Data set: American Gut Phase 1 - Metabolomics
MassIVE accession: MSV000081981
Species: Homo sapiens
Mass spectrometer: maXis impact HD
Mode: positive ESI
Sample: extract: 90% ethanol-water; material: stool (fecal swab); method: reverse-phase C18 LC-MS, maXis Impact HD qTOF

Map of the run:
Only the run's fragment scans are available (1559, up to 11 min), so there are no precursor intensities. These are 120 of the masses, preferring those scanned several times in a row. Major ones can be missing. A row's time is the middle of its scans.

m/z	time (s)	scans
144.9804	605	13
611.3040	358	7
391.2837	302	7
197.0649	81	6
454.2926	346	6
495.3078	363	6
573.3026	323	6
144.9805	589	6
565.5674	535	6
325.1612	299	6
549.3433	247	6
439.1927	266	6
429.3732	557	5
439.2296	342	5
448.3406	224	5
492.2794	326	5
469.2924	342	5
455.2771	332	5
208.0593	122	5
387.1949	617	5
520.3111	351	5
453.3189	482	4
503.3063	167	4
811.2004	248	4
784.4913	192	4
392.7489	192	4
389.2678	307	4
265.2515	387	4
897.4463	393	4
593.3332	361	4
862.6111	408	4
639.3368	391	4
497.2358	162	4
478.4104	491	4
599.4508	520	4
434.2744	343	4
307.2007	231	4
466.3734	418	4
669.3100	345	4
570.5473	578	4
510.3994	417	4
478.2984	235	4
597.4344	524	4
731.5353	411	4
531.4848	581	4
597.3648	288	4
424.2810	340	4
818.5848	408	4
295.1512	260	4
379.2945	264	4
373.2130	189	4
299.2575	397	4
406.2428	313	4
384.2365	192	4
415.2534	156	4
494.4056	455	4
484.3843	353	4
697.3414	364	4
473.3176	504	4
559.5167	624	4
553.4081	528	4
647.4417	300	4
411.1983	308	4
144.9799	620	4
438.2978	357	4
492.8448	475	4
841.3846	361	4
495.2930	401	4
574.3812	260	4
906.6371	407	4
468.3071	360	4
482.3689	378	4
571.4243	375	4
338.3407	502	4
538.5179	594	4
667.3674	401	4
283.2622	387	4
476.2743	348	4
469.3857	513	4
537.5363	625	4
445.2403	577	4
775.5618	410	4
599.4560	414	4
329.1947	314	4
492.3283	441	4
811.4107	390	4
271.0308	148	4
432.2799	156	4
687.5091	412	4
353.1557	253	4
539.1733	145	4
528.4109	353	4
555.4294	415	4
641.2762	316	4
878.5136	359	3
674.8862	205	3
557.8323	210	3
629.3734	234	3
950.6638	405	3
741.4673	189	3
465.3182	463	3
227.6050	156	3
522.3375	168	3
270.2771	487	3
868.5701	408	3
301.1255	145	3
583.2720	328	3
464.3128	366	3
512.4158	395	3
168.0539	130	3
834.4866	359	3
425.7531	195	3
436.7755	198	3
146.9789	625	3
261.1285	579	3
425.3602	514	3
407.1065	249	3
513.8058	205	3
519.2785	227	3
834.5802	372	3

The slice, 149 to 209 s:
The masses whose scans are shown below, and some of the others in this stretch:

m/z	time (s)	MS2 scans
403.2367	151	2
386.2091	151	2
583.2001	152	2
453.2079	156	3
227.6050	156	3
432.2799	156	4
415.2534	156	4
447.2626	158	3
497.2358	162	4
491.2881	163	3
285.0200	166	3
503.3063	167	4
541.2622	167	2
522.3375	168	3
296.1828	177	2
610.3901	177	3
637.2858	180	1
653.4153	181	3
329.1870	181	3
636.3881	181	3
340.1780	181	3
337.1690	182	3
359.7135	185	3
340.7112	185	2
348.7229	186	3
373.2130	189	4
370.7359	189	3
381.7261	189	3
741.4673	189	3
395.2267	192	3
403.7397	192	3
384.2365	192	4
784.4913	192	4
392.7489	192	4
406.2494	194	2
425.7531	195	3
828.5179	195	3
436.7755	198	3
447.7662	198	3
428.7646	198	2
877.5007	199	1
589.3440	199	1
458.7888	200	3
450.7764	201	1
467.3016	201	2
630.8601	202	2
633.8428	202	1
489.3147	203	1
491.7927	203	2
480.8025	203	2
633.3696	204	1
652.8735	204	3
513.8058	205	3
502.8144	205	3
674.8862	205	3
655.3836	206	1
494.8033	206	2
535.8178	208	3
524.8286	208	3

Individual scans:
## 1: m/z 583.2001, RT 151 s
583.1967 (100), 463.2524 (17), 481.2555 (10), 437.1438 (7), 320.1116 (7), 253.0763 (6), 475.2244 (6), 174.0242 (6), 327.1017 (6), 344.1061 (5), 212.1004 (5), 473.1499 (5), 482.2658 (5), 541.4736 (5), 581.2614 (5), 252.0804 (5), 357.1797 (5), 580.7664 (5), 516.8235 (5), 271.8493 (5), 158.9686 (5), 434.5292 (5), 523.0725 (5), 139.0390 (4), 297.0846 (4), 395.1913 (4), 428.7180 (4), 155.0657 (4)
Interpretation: Formula only (level 4): C33H34F2N2OS, [M+K]+.
Assigned peaks:
- 583.1967 C33H34F2KN2OS+ (precursor)
- 482.2658 C33H34F2N+
- 481.2555 C33H33F2N+•
- 475.2244 C31H33F2S+
- 344.1061 C20H18FKN2+•
- 327.1017 C20H17F2S+
- 155.0657 C9H9F2+
- 139.0390 C5H9F2S+

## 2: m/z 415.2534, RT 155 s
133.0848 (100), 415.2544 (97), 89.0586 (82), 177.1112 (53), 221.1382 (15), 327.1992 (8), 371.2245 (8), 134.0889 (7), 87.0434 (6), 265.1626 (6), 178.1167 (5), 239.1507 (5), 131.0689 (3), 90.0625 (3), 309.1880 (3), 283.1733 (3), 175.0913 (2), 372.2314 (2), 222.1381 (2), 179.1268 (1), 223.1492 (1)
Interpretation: [M+H]+, C18H38O10, OCCOCCOCCOCCOCCOCCOCCOCCOCCO, Nonaethylene glycol [level 2]. Compound class: Organooxygen compounds.
Assigned peaks:
- 415.2544 C18H39O10+ (precursor)
- 371.2245 C16H35O9+ (loss of C2H4O)
- 327.1992 C14H31O8+ (loss of C4H8O2)
- 283.1733 C12H27O7+
- 265.1626 C12H25O6+
- 221.1382 C10H21O5+
- 177.1112 C8H17O4+
- 133.0848 C6H13O3+
- 89.0586 C4H9O2+
- 87.0434 C4H7O2+

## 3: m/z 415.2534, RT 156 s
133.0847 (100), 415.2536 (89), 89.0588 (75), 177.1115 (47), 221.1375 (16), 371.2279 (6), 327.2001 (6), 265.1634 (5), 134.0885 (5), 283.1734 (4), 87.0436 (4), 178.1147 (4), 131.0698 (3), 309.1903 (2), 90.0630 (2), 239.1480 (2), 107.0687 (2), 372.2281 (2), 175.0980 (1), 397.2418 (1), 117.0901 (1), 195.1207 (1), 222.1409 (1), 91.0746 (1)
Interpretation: [M+H]+ of Nonaethylene glycol (C18H38O10); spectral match. OCCOCCOCCOCCOCCOCCOCCOCCOCCO. Class: Organic oxygen compounds / Organooxygen compounds.
Assigned peaks:
- 415.2536 C18H39O10+ (precursor)
- 397.2418 C18H37O9+ (loss of H2O)
- 371.2279 C16H35O9+ (loss of C2H4O)
- 327.2001 C14H31O8+ (loss of C4H8O2)
- 309.1903 C14H29O7+
- 283.1734 C12H27O7+
- 265.1634 C12H25O6+
- 239.1480 C10H23O6+
- 221.1375 C10H21O5+
- 177.1115 C8H17O4+
- 133.0847 C6H13O3+
- 131.0698 C6H11O3+
- 91.0746 C4H11O2+
- 89.0588 C4H9O2+
- 87.0436 C4H7O2+

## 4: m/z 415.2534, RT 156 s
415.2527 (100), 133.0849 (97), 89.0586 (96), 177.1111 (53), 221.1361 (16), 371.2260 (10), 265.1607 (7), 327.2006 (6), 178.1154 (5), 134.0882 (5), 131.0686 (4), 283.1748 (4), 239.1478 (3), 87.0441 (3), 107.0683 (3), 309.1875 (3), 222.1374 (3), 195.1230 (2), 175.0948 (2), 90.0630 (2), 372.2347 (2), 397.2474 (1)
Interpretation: Neutral formula C18H38O10 ([M+H]+); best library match Nonaethylene glycol, SMILES OCCOCCOCCOCCOCCOCCOCCOCCOCCO. Belongs to Organooxygen compounds.
Assigned peaks:
- 415.2527 C18H39O10+ (precursor)
- 371.2260 C16H35O9+ (loss of C2H4O)
- 327.2006 C14H31O8+ (loss of C4H8O2)
- 283.1748 C12H27O7+
- 239.1478 C10H23O6+
- 195.1230 C8H19O5+
- 177.1111 C8H17O4+
- 133.0849 C6H13O3+
- 89.0586 C4H9O2+
- 87.0441 C4H7O2+

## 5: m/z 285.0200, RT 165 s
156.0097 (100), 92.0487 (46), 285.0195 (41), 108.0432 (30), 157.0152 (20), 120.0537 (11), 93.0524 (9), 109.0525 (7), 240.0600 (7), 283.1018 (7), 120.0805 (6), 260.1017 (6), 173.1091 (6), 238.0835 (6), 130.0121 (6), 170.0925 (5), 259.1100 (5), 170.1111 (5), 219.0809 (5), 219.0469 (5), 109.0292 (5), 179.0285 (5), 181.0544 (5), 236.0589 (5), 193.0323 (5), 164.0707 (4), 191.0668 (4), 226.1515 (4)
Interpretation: [M+H]+ of C10H9ClN4O2S. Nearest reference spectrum Sulfachloropyridazine, Nc1ccc(S(=O)(=O)Nc2ccc(Cl)nn2)cc1; the fit is partial, so an isomer is as likely. Alternative with the same formula: Sulfaclozine (Nc1ccc(S(=O)(=O)Nc2cncc(Cl)n2)cc1). Compound class: Benzenoids / Benzene and substituted derivatives.
Assigned peaks:
- 285.0195 C10H10ClN4O2S+ (precursor)
- 156.0097 C4H4N4OS+•
- 92.0487 C6H6N+

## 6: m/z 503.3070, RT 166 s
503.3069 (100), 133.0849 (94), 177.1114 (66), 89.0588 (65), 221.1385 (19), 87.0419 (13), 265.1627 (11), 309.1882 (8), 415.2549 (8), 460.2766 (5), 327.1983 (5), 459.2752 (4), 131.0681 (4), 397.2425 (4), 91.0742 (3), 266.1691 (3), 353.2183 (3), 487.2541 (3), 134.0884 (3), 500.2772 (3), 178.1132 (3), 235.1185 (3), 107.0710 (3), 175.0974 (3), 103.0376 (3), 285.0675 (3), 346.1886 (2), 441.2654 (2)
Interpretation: Formula C22H46O12, ion [M+H]+. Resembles undecaethylene glycol (O(CCOCCOCCOCCO)CCOCCOCCOCCOCCOCCOCCO) but not peak for peak; possibly an isomer. (Organooxygen compounds).
Assigned peaks:
- 503.3069 C22H47O12+ (precursor)
- 265.1627 C12H25O6+
- 221.1385 C10H21O5+
- 177.1114 C8H17O4+
- 133.0849 C6H13O3+
- 107.0710 C4H11O3+
- 89.0588 C4H9O2+

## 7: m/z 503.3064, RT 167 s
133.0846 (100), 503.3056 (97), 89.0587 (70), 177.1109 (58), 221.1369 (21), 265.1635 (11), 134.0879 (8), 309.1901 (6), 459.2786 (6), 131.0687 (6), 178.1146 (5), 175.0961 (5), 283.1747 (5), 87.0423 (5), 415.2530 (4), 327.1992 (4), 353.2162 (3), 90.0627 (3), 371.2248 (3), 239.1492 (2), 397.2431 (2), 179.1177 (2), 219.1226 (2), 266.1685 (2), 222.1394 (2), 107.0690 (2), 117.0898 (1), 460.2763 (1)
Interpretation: Neutral formula C22H46O12 ([M+H]+); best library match undecaethylene glycol, SMILES OCCOCCOCCOCCOCCOCCOCCOCCOCCOCCOCCO. Compound class: Organic oxygen compounds / Organooxygen compounds.
Assigned peaks:
- 503.3056 C22H47O12+ (precursor)
- 327.1992 C14H31O8+
- 283.1747 C12H27O7+
- 265.1635 C12H25O6+
- 239.1492 C10H23O6+
- 221.1369 C10H21O5+
- 177.1109 C8H17O4+
- 175.0961 C8H15O4+
- 117.0898 C6H13O2+
- 89.0587 C4H9O2+

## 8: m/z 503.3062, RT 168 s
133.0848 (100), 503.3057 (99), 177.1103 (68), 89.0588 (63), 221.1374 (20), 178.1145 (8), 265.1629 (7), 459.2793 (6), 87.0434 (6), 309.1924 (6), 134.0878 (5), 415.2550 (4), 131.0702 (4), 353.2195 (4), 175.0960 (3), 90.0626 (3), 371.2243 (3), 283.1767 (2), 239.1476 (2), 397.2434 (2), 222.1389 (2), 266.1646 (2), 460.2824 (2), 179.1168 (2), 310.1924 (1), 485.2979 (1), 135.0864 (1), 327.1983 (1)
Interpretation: undecaethylene glycol, C22H46O12, [M+H]+, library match (level 2). SMILES O(CCOCCO)CCOCCOCCOCCOCCOCCOCCOCCOCCO. Belongs to Organic oxygen compounds > Organooxygen compounds.
Assigned peaks:
- 503.3057 C22H47O12+ (precursor)
- 265.1629 C12H25O6+
- 239.1476 C10H23O6+
- 221.1374 C10H21O5+
- 175.0960 C8H15O4+
- 133.0848 C6H13O3+
- 131.0702 C6H11O3+
- 89.0588 C4H9O2+
- 87.0434 C4H7O2+

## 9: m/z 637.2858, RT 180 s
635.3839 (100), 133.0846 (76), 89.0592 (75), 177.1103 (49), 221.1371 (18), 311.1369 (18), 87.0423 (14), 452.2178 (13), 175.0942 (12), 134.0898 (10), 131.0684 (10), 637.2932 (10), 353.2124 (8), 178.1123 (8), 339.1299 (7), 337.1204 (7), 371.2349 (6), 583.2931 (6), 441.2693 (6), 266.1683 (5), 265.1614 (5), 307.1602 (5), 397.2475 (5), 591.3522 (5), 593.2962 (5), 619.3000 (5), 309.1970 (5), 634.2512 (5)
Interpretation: Best ion formula, uncertain: C32H45O13+. The call may need more than this one scan.

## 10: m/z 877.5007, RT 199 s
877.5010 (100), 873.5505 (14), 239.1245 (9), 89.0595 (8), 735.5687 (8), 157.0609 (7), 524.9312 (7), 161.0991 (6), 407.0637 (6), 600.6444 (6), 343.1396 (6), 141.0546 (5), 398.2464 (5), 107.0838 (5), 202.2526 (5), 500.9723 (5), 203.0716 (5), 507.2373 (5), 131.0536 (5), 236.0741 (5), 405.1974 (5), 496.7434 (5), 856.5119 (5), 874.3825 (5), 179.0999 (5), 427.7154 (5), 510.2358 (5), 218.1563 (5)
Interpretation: Best ion formula, uncertain: C38H78NaO20+. Another ion of the same compound would help confirm this.

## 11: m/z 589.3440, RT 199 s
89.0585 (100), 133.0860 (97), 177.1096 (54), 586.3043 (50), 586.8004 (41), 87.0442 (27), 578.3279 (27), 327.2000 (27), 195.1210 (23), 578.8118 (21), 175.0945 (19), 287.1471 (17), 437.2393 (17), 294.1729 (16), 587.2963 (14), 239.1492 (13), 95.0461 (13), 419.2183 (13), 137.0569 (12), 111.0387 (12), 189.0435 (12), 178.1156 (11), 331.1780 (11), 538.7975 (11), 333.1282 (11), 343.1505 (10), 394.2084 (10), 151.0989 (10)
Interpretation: Ion formula C26H53O14+; adduct and structure open. This scan alone may not settle the call.

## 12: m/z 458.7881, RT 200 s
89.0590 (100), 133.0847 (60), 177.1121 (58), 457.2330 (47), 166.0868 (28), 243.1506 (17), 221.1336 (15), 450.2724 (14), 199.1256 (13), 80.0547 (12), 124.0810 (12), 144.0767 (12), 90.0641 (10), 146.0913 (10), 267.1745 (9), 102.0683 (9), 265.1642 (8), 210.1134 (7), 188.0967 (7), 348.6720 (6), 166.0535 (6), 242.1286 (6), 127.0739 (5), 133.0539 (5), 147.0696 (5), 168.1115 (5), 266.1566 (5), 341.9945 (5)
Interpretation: Fragments with one fitting formula: 166.0868 C9H12NO2+, 146.0913 C5H12N3O2+, 89.0590 C4H9O2+. Often a marker: 89.0590 (polyethylene glycol unit); isomers are possible.

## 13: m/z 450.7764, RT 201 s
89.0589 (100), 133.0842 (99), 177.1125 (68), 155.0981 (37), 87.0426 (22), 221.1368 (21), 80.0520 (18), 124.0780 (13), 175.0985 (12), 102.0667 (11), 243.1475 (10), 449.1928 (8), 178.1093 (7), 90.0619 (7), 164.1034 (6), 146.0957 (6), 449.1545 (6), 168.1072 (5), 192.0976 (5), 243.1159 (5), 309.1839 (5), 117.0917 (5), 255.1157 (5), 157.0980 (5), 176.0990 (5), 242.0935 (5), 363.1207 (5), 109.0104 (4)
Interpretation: Fragments with one fitting formula: 146.0957 C10H12N+, 89.0589 C4H9O2+. Often a marker: 89.0589 (polyethylene glycol unit); isomers are possible.

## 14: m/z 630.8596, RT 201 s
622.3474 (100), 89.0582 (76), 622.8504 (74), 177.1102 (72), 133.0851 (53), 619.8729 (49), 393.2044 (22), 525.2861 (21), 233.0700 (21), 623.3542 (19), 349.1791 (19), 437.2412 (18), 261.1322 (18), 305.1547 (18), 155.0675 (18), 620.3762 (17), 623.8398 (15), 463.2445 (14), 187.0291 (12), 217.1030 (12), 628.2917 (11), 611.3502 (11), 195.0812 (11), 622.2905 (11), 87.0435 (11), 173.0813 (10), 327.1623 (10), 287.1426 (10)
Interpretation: Fragments with one fitting formula: 87.0435 C4H7O2+.

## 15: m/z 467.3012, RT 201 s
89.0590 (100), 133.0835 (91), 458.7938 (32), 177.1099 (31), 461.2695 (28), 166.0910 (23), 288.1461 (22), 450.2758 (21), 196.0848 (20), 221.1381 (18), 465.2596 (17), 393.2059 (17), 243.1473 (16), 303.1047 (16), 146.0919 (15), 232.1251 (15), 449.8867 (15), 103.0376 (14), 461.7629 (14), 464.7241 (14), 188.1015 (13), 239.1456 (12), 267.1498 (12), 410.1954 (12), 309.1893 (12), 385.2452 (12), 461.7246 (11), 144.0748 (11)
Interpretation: Best ion formula, uncertain: C26H43O7+. This scan alone may not settle the call. Much of the strong signal is not assigned to this ion.

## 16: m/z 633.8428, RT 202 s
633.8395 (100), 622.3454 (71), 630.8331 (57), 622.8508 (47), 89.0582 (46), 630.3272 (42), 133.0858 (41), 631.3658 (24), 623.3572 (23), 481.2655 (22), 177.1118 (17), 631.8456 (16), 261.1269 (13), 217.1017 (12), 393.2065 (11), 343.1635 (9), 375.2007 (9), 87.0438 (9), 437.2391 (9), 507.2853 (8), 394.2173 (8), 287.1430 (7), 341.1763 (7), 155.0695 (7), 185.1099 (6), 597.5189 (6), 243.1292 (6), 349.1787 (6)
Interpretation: Fragments with one fitting formula: 133.0858 C6H13O3+, 87.0438 C4H7O2+. Often a marker: 133.0858 (polyethylene glycol unit); isomers are possible.

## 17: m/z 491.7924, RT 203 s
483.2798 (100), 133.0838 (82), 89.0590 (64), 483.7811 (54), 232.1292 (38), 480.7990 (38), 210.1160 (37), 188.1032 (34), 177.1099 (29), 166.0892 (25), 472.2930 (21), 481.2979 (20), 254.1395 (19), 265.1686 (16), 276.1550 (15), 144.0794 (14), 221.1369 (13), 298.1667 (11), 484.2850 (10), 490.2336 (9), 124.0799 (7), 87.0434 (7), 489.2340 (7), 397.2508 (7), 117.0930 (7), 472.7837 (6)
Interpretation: Fragments with one fitting formula: 89.0590 C4H9O2+, 87.0434 C4H7O2+. Often a marker: 89.0590 (polyethylene glycol unit); isomers are possible.

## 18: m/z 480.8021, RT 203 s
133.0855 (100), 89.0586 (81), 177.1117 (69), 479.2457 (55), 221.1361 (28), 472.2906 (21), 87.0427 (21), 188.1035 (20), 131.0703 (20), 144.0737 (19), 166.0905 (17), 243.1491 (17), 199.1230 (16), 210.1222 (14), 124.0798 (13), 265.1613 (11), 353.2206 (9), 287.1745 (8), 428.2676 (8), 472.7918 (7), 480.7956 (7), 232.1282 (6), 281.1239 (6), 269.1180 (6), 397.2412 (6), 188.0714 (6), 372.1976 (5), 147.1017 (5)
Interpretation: Fragments with one fitting formula: 147.1017 C7H15O3+, 131.0703 C6H11O3+, 89.0586 C4H9O2+. Often a marker: 89.0586 (polyethylene glycol unit); isomers are possible.

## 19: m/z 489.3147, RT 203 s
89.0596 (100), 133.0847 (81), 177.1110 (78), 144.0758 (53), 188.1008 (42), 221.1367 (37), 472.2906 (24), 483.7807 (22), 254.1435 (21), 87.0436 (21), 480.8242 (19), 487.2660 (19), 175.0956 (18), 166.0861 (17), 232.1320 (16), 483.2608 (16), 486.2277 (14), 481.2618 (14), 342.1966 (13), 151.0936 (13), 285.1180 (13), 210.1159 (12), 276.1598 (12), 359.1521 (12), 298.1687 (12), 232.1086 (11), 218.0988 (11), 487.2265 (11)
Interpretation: Fragments with one fitting formula: 144.0758 C5H10N3O2+, 89.0596 C4H9O2+, 87.0436 C4H7O2+. Often a marker: 89.0596 (polyethylene glycol unit); isomers are possible. Candidate ion formulas, none certain: C20H41N8O6+ 0.08.

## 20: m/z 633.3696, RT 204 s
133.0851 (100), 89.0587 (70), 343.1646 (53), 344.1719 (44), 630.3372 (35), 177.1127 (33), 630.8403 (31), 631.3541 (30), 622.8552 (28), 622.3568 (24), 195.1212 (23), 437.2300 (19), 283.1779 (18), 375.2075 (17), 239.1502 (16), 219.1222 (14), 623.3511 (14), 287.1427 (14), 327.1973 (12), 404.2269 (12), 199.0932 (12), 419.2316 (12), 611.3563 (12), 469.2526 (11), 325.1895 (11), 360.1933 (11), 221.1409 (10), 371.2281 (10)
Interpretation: Best ion formula, uncertain: C28H57O15+. This scan alone may not settle the call.

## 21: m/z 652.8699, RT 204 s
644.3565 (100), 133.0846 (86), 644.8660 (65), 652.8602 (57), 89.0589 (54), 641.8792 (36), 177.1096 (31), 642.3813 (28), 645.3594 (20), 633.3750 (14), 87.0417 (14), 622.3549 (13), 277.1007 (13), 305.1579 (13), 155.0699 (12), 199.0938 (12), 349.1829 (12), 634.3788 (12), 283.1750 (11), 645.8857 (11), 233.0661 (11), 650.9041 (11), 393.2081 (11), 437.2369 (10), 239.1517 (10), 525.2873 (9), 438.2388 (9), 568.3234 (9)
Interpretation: Fragments with one fitting formula: 89.0589 C4H9O2+. Often a marker: 89.0589 (polyethylene glycol unit); isomers are possible.

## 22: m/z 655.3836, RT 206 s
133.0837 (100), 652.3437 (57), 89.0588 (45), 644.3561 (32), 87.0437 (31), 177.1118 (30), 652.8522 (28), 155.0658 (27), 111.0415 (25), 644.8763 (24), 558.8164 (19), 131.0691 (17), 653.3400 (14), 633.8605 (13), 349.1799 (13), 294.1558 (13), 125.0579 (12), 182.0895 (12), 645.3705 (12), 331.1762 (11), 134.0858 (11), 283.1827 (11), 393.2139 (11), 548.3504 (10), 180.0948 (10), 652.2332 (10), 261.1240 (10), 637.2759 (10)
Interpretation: Fragments with one fitting formula: 89.0588 C4H9O2+, 87.0437 C4H7O2+. Often a marker: 89.0588 (polyethylene glycol unit); isomers are possible.

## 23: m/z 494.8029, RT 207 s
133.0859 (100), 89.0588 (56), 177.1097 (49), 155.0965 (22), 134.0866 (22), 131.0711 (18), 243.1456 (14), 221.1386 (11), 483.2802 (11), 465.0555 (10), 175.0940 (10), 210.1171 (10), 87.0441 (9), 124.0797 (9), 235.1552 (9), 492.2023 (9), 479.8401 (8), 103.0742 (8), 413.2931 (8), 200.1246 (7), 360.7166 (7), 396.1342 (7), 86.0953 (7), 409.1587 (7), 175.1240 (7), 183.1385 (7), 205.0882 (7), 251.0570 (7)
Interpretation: Fragments with one fitting formula: 133.0859 C6H13O3+, 89.0588 C4H9O2+, 87.0441 C4H7O2+, 86.0953 C5H12N+. Often a marker: 133.0859 (polyethylene glycol unit), 89.0588 (polyethylene glycol unit); isomers are possible.

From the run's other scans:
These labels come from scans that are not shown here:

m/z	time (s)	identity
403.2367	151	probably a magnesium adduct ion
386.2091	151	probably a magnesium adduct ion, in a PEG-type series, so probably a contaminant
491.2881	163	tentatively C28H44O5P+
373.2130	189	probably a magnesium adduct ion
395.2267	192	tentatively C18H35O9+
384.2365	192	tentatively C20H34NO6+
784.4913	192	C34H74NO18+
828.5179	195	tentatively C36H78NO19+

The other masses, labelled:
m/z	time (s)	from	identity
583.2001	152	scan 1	probably C33H34F2N2OS [M+K]+
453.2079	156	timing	probably [M+K]+ of the molecule that gives 415.2534 (putatively Nonaethylene glycol), usually a lab contaminant
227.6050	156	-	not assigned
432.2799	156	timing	probably [M+NH4]+ of the molecule that gives 415.2534 (putatively Nonaethylene glycol), usually a lab contaminant
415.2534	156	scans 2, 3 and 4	putatively Nonaethylene glycol, C18H38O10 [M+H]+, usually a lab contaminant
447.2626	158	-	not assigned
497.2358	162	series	likely a PEG-type polymer or detergent, one of a series with steps of C2H4O
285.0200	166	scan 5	tentatively Sulfachloropyridazine or an isomer, C10H9ClN4O2S [M+H]+, often an added standard
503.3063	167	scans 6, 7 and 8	putatively undecaethylene glycol, C22H46O12 [M+H]+, usually a lab contaminant
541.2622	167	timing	probably [M+K]+ of the molecule that gives 503.3063 (putatively undecaethylene glycol), usually a lab contaminant
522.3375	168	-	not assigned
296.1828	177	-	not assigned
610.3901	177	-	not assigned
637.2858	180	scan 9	tentatively C32H45O13+
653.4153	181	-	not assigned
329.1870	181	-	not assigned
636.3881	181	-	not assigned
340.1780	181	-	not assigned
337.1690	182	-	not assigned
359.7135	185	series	likely a PEG-type polymer or detergent, one of a series with steps of C2H4O
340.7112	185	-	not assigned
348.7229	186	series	likely a PEG-type polymer or detergent, one of a series with steps of C2H4O
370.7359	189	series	likely a PEG-type polymer or detergent, one of a series with steps of C2H4O
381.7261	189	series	likely a PEG-type polymer or detergent, one of a series with steps of C2H4O
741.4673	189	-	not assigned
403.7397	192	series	likely a PEG-type polymer or detergent, one of a series with steps of C2H4O
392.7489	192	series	likely a PEG-type polymer or detergent, one of a series with steps of C2H4O
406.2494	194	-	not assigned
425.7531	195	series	likely a PEG-type polymer or detergent, one of a series with steps of C2H4O
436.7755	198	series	likely a PEG-type polymer or detergent, one of a series with steps of C2H4O
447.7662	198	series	likely a PEG-type polymer or detergent, one of a series with steps of C2H4O
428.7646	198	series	likely a PEG-type polymer or detergent, one of a series with steps of C2H4O
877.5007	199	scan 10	tentatively C38H78NaO20+
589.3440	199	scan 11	probably C26H53O14+, in a PEG-type series, so probably a contaminant
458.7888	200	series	likely a PEG-type polymer or detergent, one of a series with steps of C2H4O
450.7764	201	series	likely a PEG-type polymer or detergent, one of a series with steps of C2H4O
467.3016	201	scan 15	tentatively C26H43O7+ (the spectrum may be mixed)
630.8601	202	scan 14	not assigned
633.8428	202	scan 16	not assigned
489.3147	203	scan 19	not assigned
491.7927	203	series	likely a PEG-type polymer or detergent, one of a series with steps of C2H4O
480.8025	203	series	likely a PEG-type polymer or detergent, one of a series with steps of C2H4O
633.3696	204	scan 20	tentatively C28H57O15+, in a PEG-type series, so probably a contaminant
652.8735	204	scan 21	not assigned
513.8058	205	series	likely a PEG-type polymer or detergent, one of a series with steps of C2H4O
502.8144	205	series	likely a PEG-type polymer or detergent, one of a series with steps of C2H4O
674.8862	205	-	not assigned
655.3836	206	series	likely a PEG-type polymer or detergent, one of a series with steps of C2H4O
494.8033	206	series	likely a PEG-type polymer or detergent, one of a series with steps of C2H4O
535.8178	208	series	likely a PEG-type polymer or detergent, one of a series with steps of C2H4O
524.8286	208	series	likely a PEG-type polymer or detergent, one of a series with steps of C2H4O

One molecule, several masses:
- At 156 s, 3 masses probably come from one molecule, putatively Nonaethylene glycol (C18H38O10), usually a lab contaminant: 415.2534 [M+H]+, 432.2799 [M+NH4]+ and 453.2079 [M+K]+.
- At 167 s, 2 masses probably come from one molecule, putatively undecaethylene glycol (C22H46O12), usually a lab contaminant: 503.3063 [M+H]+ and 541.2622 [M+K]+.